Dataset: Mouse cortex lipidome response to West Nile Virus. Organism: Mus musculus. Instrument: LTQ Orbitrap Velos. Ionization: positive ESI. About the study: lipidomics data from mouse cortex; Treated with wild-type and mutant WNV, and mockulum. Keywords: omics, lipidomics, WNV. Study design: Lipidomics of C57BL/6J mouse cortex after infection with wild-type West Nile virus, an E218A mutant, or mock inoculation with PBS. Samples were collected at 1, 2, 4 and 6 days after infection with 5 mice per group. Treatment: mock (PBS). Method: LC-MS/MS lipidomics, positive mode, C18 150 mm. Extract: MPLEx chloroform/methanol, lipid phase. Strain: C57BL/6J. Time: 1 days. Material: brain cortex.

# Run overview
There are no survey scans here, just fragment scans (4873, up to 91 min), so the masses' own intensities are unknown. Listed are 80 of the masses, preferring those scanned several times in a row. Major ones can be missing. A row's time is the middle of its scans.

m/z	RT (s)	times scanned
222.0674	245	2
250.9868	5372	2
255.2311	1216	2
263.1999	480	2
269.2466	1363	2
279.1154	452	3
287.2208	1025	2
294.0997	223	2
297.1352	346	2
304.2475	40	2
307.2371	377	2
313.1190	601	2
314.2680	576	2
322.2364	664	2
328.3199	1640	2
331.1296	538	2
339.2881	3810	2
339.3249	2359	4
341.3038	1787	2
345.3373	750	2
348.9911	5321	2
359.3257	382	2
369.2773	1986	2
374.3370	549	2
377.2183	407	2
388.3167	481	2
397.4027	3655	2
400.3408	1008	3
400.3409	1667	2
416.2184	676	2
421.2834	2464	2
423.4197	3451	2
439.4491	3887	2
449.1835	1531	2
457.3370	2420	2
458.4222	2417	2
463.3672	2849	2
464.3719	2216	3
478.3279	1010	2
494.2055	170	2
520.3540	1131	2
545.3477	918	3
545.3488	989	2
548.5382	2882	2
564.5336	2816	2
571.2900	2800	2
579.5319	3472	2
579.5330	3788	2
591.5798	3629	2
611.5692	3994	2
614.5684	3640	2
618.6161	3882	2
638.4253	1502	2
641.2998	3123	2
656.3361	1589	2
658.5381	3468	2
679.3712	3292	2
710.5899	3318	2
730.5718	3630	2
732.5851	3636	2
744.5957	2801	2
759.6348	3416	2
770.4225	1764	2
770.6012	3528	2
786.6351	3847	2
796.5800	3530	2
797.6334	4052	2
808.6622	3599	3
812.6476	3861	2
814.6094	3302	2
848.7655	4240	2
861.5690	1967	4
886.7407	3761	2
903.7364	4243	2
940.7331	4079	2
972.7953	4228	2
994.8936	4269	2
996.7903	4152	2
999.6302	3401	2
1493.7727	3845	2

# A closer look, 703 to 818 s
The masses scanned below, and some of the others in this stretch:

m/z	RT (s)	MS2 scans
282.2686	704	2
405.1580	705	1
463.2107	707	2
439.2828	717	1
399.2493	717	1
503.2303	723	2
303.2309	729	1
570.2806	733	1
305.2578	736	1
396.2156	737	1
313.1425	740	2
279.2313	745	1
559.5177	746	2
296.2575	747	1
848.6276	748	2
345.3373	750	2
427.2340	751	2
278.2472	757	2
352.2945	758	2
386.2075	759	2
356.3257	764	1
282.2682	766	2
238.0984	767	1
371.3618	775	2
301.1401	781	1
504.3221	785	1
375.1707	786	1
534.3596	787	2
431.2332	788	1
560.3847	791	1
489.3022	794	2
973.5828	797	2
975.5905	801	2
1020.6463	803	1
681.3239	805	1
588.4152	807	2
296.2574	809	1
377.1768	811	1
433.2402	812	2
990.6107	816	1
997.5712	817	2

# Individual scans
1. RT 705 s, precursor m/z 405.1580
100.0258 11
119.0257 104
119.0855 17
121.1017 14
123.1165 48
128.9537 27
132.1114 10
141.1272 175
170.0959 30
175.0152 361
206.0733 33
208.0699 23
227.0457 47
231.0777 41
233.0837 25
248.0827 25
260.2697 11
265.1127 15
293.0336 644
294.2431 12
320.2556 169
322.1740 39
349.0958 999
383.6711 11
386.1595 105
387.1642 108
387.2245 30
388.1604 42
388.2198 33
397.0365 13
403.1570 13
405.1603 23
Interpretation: Precursor loses C4H8 to 349.0958. By mass alone: 141.1272 C9H17O+.

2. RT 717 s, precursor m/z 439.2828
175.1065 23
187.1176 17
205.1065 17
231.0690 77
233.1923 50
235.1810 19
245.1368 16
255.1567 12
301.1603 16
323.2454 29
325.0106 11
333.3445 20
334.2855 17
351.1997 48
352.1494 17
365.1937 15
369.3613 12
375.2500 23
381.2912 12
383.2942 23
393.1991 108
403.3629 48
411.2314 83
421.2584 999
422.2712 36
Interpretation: Ion formula probably C28H39O4+. This scan alone may not settle the call. Much of the strong signal is not assigned to this ion.

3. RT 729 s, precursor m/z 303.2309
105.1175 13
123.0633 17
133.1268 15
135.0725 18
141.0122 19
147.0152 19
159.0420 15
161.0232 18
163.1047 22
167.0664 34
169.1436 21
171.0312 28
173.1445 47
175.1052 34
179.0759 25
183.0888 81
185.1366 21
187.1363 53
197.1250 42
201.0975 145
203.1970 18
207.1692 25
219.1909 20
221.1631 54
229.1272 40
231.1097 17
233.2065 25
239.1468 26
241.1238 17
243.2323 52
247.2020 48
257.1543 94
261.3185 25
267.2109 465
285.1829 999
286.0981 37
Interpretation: Ion formula probably C20H31O2+. Much of the strong signal is not assigned to this ion.

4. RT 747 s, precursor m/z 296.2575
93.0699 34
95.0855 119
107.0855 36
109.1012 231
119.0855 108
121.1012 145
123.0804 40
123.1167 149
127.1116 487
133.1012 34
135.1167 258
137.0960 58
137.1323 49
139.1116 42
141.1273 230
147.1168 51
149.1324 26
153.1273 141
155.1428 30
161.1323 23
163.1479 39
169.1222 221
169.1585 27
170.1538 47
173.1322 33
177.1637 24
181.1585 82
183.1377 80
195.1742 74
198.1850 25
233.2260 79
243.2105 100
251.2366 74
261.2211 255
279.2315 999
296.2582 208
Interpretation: Composition C18H34NO2+; not identified further.
Peak assignments:
  95.0855: C7H11+
  109.1012: C8H13+
  119.0855: C9H11+
  121.1012: C9H13+
  123.1167: C9H15+
  127.1116: C8H15O+
  135.1167: C10H15+
  137.0960: C9H13O+
  137.1323: C10H17+
  139.1116: C9H15O+
  141.1273: C9H17O+
  147.1168: C11H15+
  153.1273: C10H17O+
  169.1222: C10H17O2+
  170.1538: C10H20NO+
  181.1585: C12H21O+
  183.1377: C11H19O2+
  195.1742: C13H23O+
  233.2260: C17H29+ (loss of CH5NO2)
  243.2105: C18H27+ (loss of 2 H2O + NH3)
  251.2366: C17H31O+ (loss of CH3NO)
  261.2211: C18H29O+ (loss of H2O + NH3)
  279.2315: C18H31O2+ (loss of NH3)
  296.2582: precursor

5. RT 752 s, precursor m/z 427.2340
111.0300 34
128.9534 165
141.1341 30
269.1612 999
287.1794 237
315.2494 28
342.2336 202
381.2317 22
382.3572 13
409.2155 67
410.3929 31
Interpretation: Formula candidates: C26H32N2NaO2+ 0.09.

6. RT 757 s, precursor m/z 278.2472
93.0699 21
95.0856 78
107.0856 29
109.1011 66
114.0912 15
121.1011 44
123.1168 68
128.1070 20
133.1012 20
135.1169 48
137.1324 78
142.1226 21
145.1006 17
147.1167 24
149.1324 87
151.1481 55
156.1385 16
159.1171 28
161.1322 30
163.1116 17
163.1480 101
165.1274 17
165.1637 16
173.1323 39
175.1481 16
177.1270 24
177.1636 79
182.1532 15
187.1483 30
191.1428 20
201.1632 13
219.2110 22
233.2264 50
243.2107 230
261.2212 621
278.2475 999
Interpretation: Composition C18H32NO+; not identified further.
Peak assignments:
  95.0856: C7H11+
  107.0856: C8H11+
  109.1011: C8H13+
  121.1011: C9H13+
  123.1168: C9H15+
  135.1169: C10H15+
  137.1324: C10H17+
  149.1324: C11H17+
  151.1481: C11H19+
  161.1322: C12H17+
  163.1480: C12H19+
  177.1636: C13H21+
  233.2264: C17H29+ (loss of CH3NO)
  243.2107: C18H27+ (loss of H2O + NH3)
  261.2212: C18H29O+ (loss of NH3)
  278.2475: precursor

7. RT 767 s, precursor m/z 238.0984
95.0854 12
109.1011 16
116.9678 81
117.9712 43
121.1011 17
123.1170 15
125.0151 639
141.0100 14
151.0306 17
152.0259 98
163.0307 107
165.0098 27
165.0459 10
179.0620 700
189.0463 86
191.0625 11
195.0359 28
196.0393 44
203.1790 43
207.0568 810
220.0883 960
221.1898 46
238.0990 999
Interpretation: [M+H]+, C13H16ClNO, CNC1(c2ccccc2Cl)CCCCC1=O, Ketamine [level 2]. Class: Benzenoids / Benzene and substituted derivatives.
Peak assignments:
  125.0151: C7H6Cl+ chlorobenzyl
  152.0259: C8H7ClN+ (loss of C5H10O)
  163.0307: C10H8Cl+ (loss of C3H9NO)
  179.0620: C11H12Cl+ (loss of C2H5NO)
  189.0463: C12H10Cl+
  207.0568: C12H12ClO+ (loss of CH5N)
  220.0883: C13H15ClN+ (loss of H2O)
  238.0990: precursor

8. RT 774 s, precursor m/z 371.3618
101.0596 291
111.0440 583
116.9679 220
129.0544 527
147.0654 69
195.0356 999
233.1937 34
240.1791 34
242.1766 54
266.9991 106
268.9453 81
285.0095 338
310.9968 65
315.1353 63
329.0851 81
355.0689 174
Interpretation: Ion formula probably C22H47N2O2+. This scan alone may not settle the call. Much of the strong signal is not assigned to this ion.

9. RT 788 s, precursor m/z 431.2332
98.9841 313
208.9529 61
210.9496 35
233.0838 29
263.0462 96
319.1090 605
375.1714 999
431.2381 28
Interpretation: Precursor loses C4H8 to 375.1714. Formula candidates: C25H36O4P+ 0.29.

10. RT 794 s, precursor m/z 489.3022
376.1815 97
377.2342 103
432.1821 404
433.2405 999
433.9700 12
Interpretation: Ion formula probably C29H44O4P+. The selected precursor is its M+2 isotope peak.

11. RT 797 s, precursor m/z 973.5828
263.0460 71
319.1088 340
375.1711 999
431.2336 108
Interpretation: Ion formula probably C58H87O8P2+.
Peak assignments:
  263.0460: C13H12O4P+
  319.1088: C17H20O4P+
  375.1711: C21H28O4P+

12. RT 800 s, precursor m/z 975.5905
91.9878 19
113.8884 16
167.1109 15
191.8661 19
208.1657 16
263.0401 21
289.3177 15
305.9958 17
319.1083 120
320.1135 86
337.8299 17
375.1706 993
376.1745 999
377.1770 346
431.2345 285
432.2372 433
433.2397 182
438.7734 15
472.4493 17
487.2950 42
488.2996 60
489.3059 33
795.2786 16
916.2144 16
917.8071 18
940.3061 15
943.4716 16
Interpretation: Ion formula probably C58H87O8P2+. The selected precursor is its M+2 isotope peak.

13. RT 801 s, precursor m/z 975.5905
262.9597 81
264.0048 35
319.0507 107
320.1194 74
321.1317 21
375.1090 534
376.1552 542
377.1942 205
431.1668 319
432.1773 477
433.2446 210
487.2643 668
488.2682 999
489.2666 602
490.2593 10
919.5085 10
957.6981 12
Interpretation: Ion formula probably C58H87O8P2+. The selected precursor is its M+2 isotope peak.

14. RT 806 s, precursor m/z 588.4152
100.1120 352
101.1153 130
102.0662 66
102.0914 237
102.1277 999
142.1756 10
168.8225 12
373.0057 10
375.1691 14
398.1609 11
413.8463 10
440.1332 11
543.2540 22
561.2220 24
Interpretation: By mass alone: 102.1277 C6H16N+, 102.0914 C5H12NO+, 102.0662 C3H8N3O+, 100.1120 C6H14N+.

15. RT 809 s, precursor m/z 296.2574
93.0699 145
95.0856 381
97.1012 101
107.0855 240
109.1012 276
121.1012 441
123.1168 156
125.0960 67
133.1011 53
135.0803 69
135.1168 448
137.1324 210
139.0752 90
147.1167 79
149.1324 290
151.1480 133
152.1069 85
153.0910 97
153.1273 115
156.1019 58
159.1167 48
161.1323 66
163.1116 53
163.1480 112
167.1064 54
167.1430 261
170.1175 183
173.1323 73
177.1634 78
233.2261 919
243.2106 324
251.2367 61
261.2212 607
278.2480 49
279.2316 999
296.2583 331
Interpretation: Composition C18H34NO2+; not identified further.
Peak assignments:
  93.0699: C7H9+
  95.0856: C7H11+
  97.1012: C7H13+
  107.0855: C8H11+
  109.1012: C8H13+
  121.1012: C9H13+
  123.1168: C9H15+
  125.0960: C8H13O+
  133.1011: C10H13+
  135.0803: C9H11O+
  135.1168: C10H15+
  137.1324: C10H17+
  139.0752: C8H11O2+
  147.1167: C11H15+
  149.1324: C11H17+
  151.1480: C11H19+
  152.1069: C9H14NO+
  153.0910: C9H13O2+
  153.1273: C10H17O+
  156.1019: C8H14NO2+
  159.1167: C12H15+
  161.1323: C12H17+
  163.1480: C12H19+
  167.1064: C10H15O2+
  167.1430: C11H19O+
  170.1175: C9H16NO2+
  177.1634: C13H21+
  233.2261: C17H29+ (loss of CH5NO2)
  243.2106: C18H27+ (loss of 2 H2O + NH3)
  251.2367: C17H31O+ (loss of CH3NO)
  261.2212: C18H29O+ (loss of H2O + NH3)
  278.2480: C18H32NO+ (loss of H2O)
  279.2316: C18H31O2+ (loss of NH3)
  296.2583: precursor

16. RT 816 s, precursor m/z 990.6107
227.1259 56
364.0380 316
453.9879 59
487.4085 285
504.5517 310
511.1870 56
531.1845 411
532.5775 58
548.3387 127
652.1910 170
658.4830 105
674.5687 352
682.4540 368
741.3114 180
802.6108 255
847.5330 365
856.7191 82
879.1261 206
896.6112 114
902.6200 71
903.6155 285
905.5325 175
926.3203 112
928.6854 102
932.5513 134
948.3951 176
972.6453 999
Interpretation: Ion formula probably C58H90NO8P2+. This ion alone may not settle the call.

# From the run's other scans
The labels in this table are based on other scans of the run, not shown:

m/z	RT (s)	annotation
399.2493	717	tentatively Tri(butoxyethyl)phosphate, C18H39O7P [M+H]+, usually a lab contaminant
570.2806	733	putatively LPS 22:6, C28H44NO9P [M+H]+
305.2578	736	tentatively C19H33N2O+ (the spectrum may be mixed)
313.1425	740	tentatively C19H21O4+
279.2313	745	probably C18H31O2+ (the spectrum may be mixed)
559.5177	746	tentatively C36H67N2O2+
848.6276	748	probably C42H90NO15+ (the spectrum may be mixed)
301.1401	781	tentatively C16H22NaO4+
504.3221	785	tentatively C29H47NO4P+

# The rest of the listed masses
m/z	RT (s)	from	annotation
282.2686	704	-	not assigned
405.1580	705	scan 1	not assigned
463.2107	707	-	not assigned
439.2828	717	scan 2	tentatively C28H39O4+ (the spectrum may be mixed)
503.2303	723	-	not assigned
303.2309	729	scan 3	tentatively C20H31O2+ (the spectrum may be mixed)
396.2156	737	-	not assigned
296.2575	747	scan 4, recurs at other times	C18H34NO2+ (perhaps background, or a peak's tail)
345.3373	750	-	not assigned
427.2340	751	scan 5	not assigned
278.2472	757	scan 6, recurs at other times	C18H32NO+ (perhaps background, or a peak's tail)
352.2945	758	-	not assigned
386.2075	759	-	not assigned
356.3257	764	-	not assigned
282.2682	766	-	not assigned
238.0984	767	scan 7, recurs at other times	putatively Ketamine, C13H16ClNO [M+H]+ (perhaps background, or a peak's tail)
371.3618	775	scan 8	tentatively C22H47N2O2+ (the spectrum may be mixed)
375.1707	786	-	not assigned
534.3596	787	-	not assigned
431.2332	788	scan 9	not assigned
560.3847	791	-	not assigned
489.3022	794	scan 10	perhaps an isotope peak of C29H44O4P+
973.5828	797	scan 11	tentatively C58H87O8P2+
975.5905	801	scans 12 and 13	perhaps an isotope peak of C58H87O8P2+
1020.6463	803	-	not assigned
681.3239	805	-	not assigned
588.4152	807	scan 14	not assigned
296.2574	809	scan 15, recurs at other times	C18H34NO2+ (perhaps background, or a peak's tail)
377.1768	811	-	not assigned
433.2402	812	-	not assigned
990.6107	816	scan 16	tentatively C58H90NO8P2+
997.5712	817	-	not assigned